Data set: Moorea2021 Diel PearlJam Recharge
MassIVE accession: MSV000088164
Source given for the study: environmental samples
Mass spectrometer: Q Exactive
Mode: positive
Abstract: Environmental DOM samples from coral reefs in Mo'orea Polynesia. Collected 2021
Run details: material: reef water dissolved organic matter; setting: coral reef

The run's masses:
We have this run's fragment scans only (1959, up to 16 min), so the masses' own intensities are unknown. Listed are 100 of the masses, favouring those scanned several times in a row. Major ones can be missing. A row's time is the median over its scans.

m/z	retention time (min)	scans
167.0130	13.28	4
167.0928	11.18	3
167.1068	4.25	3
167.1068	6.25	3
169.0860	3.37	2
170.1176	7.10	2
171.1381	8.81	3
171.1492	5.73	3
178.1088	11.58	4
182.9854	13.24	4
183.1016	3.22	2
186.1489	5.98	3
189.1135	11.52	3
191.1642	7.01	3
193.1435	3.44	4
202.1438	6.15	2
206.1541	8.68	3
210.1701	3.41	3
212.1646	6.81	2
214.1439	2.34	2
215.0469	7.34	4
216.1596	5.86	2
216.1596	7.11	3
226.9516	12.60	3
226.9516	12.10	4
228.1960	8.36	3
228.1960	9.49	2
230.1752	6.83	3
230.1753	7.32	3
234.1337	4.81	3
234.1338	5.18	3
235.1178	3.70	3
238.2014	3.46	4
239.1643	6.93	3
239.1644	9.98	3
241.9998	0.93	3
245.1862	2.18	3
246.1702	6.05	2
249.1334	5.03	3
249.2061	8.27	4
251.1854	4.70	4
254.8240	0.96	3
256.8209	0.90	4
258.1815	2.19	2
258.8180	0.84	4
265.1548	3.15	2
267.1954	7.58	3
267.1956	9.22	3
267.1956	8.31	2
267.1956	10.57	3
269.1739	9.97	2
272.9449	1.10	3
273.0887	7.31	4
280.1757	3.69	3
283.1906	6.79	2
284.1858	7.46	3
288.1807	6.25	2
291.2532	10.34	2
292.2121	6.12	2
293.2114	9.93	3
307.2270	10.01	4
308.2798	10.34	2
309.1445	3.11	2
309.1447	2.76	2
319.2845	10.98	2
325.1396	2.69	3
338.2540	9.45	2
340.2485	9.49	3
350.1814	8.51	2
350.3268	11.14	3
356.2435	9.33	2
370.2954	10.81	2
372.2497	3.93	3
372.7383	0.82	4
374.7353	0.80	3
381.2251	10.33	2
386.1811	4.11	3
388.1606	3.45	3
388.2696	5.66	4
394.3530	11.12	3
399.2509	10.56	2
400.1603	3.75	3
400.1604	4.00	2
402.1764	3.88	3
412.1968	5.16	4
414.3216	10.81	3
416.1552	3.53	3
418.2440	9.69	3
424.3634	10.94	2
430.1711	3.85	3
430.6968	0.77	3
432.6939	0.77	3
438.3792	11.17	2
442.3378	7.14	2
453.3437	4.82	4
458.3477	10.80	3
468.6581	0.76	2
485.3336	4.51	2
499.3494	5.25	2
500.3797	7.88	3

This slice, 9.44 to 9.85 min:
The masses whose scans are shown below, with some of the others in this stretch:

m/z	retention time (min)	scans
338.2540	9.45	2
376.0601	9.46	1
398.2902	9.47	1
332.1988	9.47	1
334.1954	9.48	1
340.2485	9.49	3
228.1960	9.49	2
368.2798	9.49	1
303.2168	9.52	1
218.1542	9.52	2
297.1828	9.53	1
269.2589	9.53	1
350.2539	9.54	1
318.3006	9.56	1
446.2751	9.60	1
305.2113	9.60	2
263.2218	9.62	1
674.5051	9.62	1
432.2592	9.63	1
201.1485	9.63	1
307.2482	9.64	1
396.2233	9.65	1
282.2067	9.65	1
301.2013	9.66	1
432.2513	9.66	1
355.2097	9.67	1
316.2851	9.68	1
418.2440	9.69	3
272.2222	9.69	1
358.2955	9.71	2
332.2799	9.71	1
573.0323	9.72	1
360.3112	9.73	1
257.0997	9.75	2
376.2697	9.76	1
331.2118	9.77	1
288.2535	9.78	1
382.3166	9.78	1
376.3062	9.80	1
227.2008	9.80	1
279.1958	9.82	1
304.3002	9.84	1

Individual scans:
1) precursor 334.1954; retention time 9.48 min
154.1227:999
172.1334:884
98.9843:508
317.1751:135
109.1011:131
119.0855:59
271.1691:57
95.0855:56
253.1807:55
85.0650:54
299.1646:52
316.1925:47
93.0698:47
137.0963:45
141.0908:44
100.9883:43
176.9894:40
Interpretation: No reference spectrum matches. No formula scored well. By mass alone: 154.1227 C9H16NO+, 119.0855 C9H11+, 109.1011 C8H13+, 95.0855 C7H11+, 85.0650 C5H9O+.

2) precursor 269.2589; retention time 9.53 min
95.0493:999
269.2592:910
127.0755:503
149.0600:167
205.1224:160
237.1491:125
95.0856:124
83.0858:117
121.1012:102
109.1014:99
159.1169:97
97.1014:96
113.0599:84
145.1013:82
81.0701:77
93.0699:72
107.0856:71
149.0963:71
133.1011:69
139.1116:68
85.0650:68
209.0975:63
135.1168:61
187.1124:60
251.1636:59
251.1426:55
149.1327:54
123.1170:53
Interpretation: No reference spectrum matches. No formula scored well. By mass alone: 139.1116 C9H15O+, 123.1170 C9H15+, 109.1014 C8H13+, 97.1014 C7H13+, 95.0856 C7H11+, 85.0650 C5H9O+, 83.0858 C6H11+, 81.0701 C6H9+.

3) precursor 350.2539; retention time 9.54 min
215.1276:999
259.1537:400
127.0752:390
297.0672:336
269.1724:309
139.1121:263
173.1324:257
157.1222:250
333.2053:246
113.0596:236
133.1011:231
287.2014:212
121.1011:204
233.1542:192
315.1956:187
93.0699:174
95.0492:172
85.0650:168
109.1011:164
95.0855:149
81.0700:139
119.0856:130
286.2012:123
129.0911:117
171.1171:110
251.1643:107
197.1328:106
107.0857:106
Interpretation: Ion formula C17H36NO6+; adduct and structure open. Estimated probability 0.97. Likely class: Fatty Acyls. A better scan would help confirm this.
Assigned peaks:
- 81.0700: C6H9+
- 85.0650: C5H9O+
- 93.0699: C7H9+
- 95.0492: C6H7O+
- 95.0855: C7H11+
- 107.0857: C8H11+
- 109.1011: C8H13+
- 113.0596: C6H9O2+
- 119.0856: C9H11+
- 121.1011: C9H13+
- 127.0752: C7H11O2+
- 129.0911: C7H13O2+
- 133.1011: C10H13+
- 139.1121: C9H15O+
- 157.1222: C9H17O2+
- 171.1171: C13H15+
- 173.1324: C13H17+
- 233.1542: C15H21O2+
- 251.1643: C15H23O3+
- 286.2012: C15H28NO4+

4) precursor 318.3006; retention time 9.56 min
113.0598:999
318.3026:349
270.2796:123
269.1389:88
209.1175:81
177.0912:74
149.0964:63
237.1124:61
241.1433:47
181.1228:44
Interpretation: Ion formula probably C18H40NO3+. Estimated probability 0.85.
Assigned peaks:
- 113.0598: C6H9O2+
- 270.2796: C17H36NO+ (loss of CH4O2)
- 318.3026: C18H40NO3+ (precursor)

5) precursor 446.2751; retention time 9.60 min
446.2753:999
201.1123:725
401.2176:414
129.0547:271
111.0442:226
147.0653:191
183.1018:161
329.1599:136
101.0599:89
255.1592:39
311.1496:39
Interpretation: Ion formula probably C22H40NO8+. Estimated probability 0.72.
Assigned peaks:
- 101.0599: C5H9O2+
- 111.0442: C6H7O2+
- 129.0547: C6H9O3+
- 147.0653: C6H11O4+
- 183.1018: C10H15O3+
- 201.1123: C10H17O4+
- 255.1592: C14H23O4+
- 329.1599: C16H25O7+
- 401.2176: C20H33O8+ (loss of C2H7N)
- 446.2753: C22H40NO8+ (precursor)

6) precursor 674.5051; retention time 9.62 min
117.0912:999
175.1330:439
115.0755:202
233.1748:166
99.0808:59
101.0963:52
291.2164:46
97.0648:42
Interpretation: Likely PPG (11), CC(O)COC(C)COC(C)COC(C)COC(C)COC(C)COC(C)COC(C)COC(C)COC(C)COC(C)CO (C33H68O12, [M+NH4]+). Estimated probability 0.71.
Structure candidates for C33H68O12 [M+NH4]+, most likely first:
- PPG (11), CC(O)COC(C)COC(C)COC(C)COC(C)COC(C)COC(C)COC(C)COC(C)COC(C)COC(C)CO, p=0.71
- something else, p=0.29
Assigned peaks:
- 97.0648: C6H9O+
- 99.0808: C6H11O+
- 101.0963: C6H13O+
- 115.0755: C6H11O2+
- 117.0912: C6H13O2+
- 175.1330: C9H19O3+
- 233.1748: C12H25O4+
- 291.2164: C15H31O5+

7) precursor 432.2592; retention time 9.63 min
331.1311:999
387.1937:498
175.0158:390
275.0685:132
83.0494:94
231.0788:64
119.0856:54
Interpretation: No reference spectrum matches. No formula scored well. By mass alone: 119.0856 C9H11+, 83.0494 C5H7O+.

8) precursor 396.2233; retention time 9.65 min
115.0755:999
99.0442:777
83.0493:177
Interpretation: Ion C17H34NO9+, likely [M+NH4]+ of C17H30O9; structure open. Estimated probability 0.73.
Assigned peaks:
- 83.0493: C5H7O+
- 99.0442: C5H7O2+
- 115.0755: C6H11O2+

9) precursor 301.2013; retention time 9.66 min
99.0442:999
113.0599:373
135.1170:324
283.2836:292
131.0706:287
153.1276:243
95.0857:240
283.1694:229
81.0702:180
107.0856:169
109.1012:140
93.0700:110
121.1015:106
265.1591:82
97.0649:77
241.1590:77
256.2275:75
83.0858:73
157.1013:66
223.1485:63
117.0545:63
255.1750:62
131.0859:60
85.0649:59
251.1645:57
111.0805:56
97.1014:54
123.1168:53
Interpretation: Ion C16H29O5+, likely [M+H]+ of C16H28O5; structure open. Estimated probability 0.71.
Assigned peaks:
- 81.0702: C6H9+
- 83.0858: C6H11+
- 85.0649: C5H9O+
- 93.0700: C7H9+
- 95.0857: C7H11+
- 97.0649: C6H9O+
- 97.1014: C7H13+
- 99.0442: C5H7O2+
- 107.0856: C8H11+
- 109.1012: C8H13+
- 111.0805: C7H11O+
- 113.0599: C6H9O2+
- 117.0545: C5H9O3+
- 121.1015: C9H13+
- 123.1168: C9H15+
- 131.0706: C6H11O3+
- 131.0859: C10H11+
- 135.1170: C10H15+
- 153.1276: C10H17O+
- 157.1013: C12H13+
- 251.1645: C15H23O3+

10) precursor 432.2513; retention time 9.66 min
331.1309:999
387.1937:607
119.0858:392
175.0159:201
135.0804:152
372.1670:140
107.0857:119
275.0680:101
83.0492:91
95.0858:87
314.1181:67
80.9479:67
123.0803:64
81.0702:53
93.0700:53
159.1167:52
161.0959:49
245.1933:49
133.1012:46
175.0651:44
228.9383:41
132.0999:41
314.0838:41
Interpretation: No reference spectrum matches. Tentative formulas, best first: C21H39NO6P+, score 0.52. Under C21H39NO6P+: assigned ions: 387.1937 C19H32O6P+, 331.1309 C15H24O6P+, 275.0680 C11H16O6P+, 175.0159 C6H8O4P+, 161.0959 C11H13O+, 159.1167 C12H15+, 135.0804 C9H11O+, 133.1012 C10H13+, 123.0803 C8H11O+, 119.0858 C9H11+, 107.0857 C8H11+, 95.0858 C7H11+, 93.0700 C7H9+, 83.0492 C5H7O+, 81.0702 C6H9+. Precursor loses C2H7N to 387.1937.

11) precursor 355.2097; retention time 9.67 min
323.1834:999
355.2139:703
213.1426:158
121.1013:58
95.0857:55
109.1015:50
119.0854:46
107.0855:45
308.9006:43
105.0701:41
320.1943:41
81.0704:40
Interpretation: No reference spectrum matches. No formula scored well. Precursor loses CH4O to 323.1834. By mass alone: 121.1013 C9H13+, 95.0857 C7H11+.

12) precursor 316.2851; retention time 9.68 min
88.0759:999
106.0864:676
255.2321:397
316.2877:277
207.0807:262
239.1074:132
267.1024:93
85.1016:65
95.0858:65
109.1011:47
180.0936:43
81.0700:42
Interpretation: [M+H]+ of C18H37NO3; a weak lead is N,N-bis(2-hydroxyethyl)tetradecanamide, CCCCCCCCCCCCCC(=O)N(CCO)CCO or something close to it. Estimated probability 0.61.
Assigned peaks:
- 81.0700: C6H9+
- 85.1016: C6H13+
- 88.0759: C4H10NO+
- 95.0858: C7H11+
- 106.0864: C4H12NO2+
- 109.1011: C8H13+
- 255.2321: C16H31O2+ (loss of C2H7NO)
- 316.2877: C18H38NO3+ (precursor)

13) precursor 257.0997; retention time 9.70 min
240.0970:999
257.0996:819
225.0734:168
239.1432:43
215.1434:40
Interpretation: Ion C16H17OS+, likely [M+H]+ of C16H16OS; structure open. Estimated probability 0.89.
Structure candidates for C16H16OS [M+H]+, most likely first:
- 3-ethyl-8-methyl-6H-benzo[c]thiochromene 5-oxide, CCc1ccc2c(c1)S(=O)Cc1cc(C)ccc1-2, p=0.04
- 2,9,9-trimethylthioxanthene 10-oxide, Cc1ccc2c(c1)C(C)(C)c1ccccc1S2=O, p=0.03
- CCc1ccc2c(c1)S(=O)c1cc(CC)ccc1-2 (in silico), p=0.03
- something else, p=0.90
Assigned peaks:
- 225.0734: C15H13S+ (loss of CH4O)
- 240.0970: C16H16S+•
- 257.0996: C16H17OS+ (precursor)

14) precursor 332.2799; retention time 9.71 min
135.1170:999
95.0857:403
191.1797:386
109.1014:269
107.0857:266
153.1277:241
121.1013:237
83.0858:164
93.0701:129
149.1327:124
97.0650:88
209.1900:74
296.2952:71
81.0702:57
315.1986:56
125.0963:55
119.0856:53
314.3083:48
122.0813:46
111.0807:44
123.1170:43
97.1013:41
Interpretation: Ion C18H38NO4+, likely [M+NH4]+ of C18H34O4; structure open. Estimated probability 0.88.
Structure candidates for C18H34O4 [M+NH4]+, most likely first:
- CC(C)CC(C)(C#CC(C)(CC(C)C)OCCO)OCCO, p=0.29
- something else, p=0.71
Assigned peaks:
- 81.0702: C6H9+
- 83.0858: C6H11+
- 93.0701: C7H9+
- 95.0857: C7H11+
- 97.0650: C6H9O+
- 97.1013: C7H13+
- 107.0857: C8H11+
- 109.1014: C8H13+
- 111.0807: C7H11O+
- 119.0856: C9H11+
- 121.1013: C9H13+
- 123.1170: C9H15+
- 125.0963: C8H13O+
- 135.1170: C10H15+
- 149.1327: C11H17+
- 153.1277: C10H17O+

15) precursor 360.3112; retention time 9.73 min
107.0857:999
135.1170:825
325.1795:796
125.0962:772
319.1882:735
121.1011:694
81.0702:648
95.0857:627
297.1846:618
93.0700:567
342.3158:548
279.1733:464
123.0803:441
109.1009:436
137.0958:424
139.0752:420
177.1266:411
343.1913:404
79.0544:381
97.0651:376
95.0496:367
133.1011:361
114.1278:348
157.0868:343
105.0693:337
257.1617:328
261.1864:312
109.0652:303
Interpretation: Ion formula probably C20H42NO4+. A better scan would help confirm this. Estimated probability 0.82.
Assigned peaks:
- 79.0544: C6H7+
- 81.0702: C6H9+
- 93.0700: C7H9+
- 95.0496: C6H7O+
- 95.0857: C7H11+
- 97.0651: C6H9O+
- 105.0693: C8H9+
- 107.0857: C8H11+
- 109.0652: C7H9O+
- 109.1009: C8H13+
- 121.1011: C9H13+
- 123.0803: C8H11O+
- 125.0962: C8H13O+
- 133.1011: C10H13+
- 135.1170: C10H15+
- 137.0958: C9H13O+
- 139.0752: C8H11O2+
- 157.0868: C8H13O3+
- 177.1266: C12H17O+

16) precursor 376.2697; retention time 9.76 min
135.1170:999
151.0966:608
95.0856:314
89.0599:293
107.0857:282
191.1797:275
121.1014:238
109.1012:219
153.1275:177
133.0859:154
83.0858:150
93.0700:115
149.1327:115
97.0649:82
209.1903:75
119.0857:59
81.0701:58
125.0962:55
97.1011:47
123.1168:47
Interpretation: Ion C19H38NO6+, likely [M+NH4]+ of C19H34O6; structure open. Estimated probability 0.71.
Assigned peaks:
- 81.0701: C6H9+
- 83.0858: C6H11+
- 89.0599: C4H9O2+
- 93.0700: C7H9+
- 95.0856: C7H11+
- 97.0649: C6H9O+
- 97.1011: C7H13+
- 107.0857: C8H11+
- 109.1012: C8H13+
- 119.0857: C9H11+
- 121.1014: C9H13+
- 123.1168: C9H15+
- 125.0962: C8H13O+
- 133.0859: C6H13O3+
- 135.1170: C10H15+
- 149.1327: C11H17+
- 151.0966: C6H15O4+
- 153.1275: C10H17O+
- 191.1797: C14H23+
- 209.1903: C14H25O+

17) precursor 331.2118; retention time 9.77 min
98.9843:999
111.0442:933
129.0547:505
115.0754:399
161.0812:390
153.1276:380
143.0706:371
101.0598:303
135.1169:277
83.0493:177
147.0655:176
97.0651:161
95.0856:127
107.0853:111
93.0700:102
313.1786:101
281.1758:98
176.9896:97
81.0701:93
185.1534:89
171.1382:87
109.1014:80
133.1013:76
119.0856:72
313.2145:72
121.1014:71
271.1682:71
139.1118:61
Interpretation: Ion C17H31O6+, likely [M+H]+ of C17H30O6; structure open. Estimated probability 0.99.
Assigned peaks:
- 81.0701: C6H9+
- 83.0493: C5H7O+
- 93.0700: C7H9+
- 95.0856: C7H11+
- 97.0651: C6H9O+
- 101.0598: C5H9O2+
- 107.0853: C8H11+
- 109.1014: C8H13+
- 111.0442: C6H7O2+
- 115.0754: C6H11O2+
- 119.0856: C9H11+
- 121.1014: C9H13+
- 129.0547: C6H9O3+
- 133.1013: C10H13+
- 135.1169: C10H15+
- 139.1118: C9H15O+
- 143.0706: C7H11O3+
- 147.0655: C6H11O4+
- 153.1276: C10H17O+
- 161.0812: C7H13O4+
- 171.1382: C10H19O2+
- 185.1534: C11H21O2+
- 281.1758: C16H25O4+

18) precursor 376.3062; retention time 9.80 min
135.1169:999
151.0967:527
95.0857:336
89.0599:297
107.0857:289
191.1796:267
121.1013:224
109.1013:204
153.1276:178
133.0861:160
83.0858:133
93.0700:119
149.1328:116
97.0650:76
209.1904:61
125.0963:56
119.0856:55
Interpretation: Ion C20H42NO5+, likely [M+NH4]+ of C20H38O5; structure open. Estimated probability 0.89.
Assigned peaks:
- 83.0858: C6H11+
- 93.0700: C7H9+
- 95.0857: C7H11+
- 97.0650: C6H9O+
- 107.0857: C8H11+
- 109.1013: C8H13+
- 119.0856: C9H11+
- 121.1013: C9H13+
- 125.0963: C8H13O+
- 135.1169: C10H15+
- 149.1328: C11H17+
- 151.0967: C6H15O4+
- 153.1276: C10H17O+
- 191.1796: C14H23+

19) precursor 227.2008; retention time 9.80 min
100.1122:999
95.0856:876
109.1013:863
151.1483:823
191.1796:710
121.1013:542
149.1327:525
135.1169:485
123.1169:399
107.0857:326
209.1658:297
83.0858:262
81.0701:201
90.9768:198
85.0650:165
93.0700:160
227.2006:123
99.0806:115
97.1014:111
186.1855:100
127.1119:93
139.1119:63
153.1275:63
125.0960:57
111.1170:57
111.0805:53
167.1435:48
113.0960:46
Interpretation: Ion C14H27O2+, likely [M+H]+ of C14H26O2; structure open. Estimated probability 0.96.
Assigned peaks:
- 81.0701: C6H9+
- 83.0858: C6H11+
- 85.0650: C5H9O+
- 93.0700: C7H9+
- 95.0856: C7H11+
- 97.1014: C7H13+
- 99.0806: C6H11O+
- 107.0857: C8H11+
- 109.1013: C8H13+
- 111.0805: C7H11O+
- 111.1170: C8H15+
- 113.0960: C7H13O+
- 121.1013: C9H13+
- 123.1169: C9H15+
- 125.0960: C8H13O+
- 127.1119: C8H15O+
- 139.1119: C9H15O+ (loss of C5H12O)
- 149.1327: C11H17+
- 151.1483: C11H19+ (loss of C3H8O2)
- 153.1275: C10H17O+ (loss of C4H10O)
- 167.1435: C11H19O+ (loss of C3H8O)
- 191.1796: C14H23+ (loss of 2 H2O)
- 227.2006: C14H27O2+ (precursor)

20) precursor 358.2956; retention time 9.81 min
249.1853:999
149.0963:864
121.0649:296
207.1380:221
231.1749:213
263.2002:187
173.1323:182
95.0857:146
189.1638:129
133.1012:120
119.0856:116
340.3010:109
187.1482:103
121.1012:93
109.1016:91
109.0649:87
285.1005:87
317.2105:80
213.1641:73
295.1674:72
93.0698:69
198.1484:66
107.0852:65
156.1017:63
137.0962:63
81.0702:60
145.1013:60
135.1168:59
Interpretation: Ion formula C20H40NO4+; adduct and structure open. A better scan would help confirm this. Estimated probability 0.97.
Assigned peaks:
- 81.0702: C6H9+
- 93.0698: C7H9+
- 95.0857: C7H11+
- 107.0852: C8H11+
- 109.0649: C7H9O+
- 109.1016: C8H13+
- 119.0856: C9H11+
- 121.0649: C8H9O+
- 121.1012: C9H13+
- 133.1012: C10H13+
- 135.1168: C10H15+
- 137.0962: C9H13O+
- 145.1013: C11H13+
- 149.0963: C10H13O+
- 156.1017: C8H14NO2+
- 173.1323: C13H17+
- 187.1482: C14H19+
- 189.1638: C14H21+
- 198.1484: C11H20NO2+
- 263.2002: C17H27O2+

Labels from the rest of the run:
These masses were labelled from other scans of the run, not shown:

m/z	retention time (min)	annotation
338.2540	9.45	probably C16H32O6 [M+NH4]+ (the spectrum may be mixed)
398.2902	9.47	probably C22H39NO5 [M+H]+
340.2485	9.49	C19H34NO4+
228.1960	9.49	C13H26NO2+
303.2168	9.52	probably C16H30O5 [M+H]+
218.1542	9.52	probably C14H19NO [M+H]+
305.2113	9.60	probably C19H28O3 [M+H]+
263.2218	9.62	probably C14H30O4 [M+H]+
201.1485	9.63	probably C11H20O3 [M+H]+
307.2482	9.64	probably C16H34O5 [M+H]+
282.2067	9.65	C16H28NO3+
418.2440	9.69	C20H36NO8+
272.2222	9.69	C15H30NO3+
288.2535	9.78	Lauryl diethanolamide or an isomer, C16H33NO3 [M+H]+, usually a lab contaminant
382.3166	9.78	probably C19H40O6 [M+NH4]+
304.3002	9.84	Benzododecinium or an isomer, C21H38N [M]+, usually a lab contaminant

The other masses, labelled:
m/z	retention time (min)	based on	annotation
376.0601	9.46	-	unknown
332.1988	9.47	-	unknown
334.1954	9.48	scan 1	unknown
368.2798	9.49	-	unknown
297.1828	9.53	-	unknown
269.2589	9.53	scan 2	unknown
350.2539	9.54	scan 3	probably C17H36NO6+
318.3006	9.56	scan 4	tentatively C18H40NO3+
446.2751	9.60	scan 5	tentatively C22H40NO8+
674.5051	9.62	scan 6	likely PPG (11), C33H68O12 [M+NH4]+, usually a lab contaminant
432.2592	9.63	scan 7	unknown
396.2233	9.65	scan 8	probably C17H30O9 [M+NH4]+
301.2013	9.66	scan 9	probably C16H28O5 [M+H]+
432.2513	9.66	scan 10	unknown
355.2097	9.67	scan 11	unknown
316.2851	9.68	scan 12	tentatively N,N-bis(2-hydroxyethyl)tetradecanamide or an isomer, C18H37NO3 [M+H]+, usually a lab contaminant
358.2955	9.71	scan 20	probably C20H40NO4+
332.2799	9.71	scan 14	probably C18H34O4 [M+NH4]+
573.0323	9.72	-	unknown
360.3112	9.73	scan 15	tentatively C20H42NO4+
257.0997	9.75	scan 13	probably C16H16OS [M+H]+
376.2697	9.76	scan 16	probably C19H34O6 [M+NH4]+
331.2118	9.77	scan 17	probably C17H30O6 [M+H]+
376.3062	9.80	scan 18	probably C20H38O5 [M+NH4]+
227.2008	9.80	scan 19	probably C14H26O2 [M+H]+
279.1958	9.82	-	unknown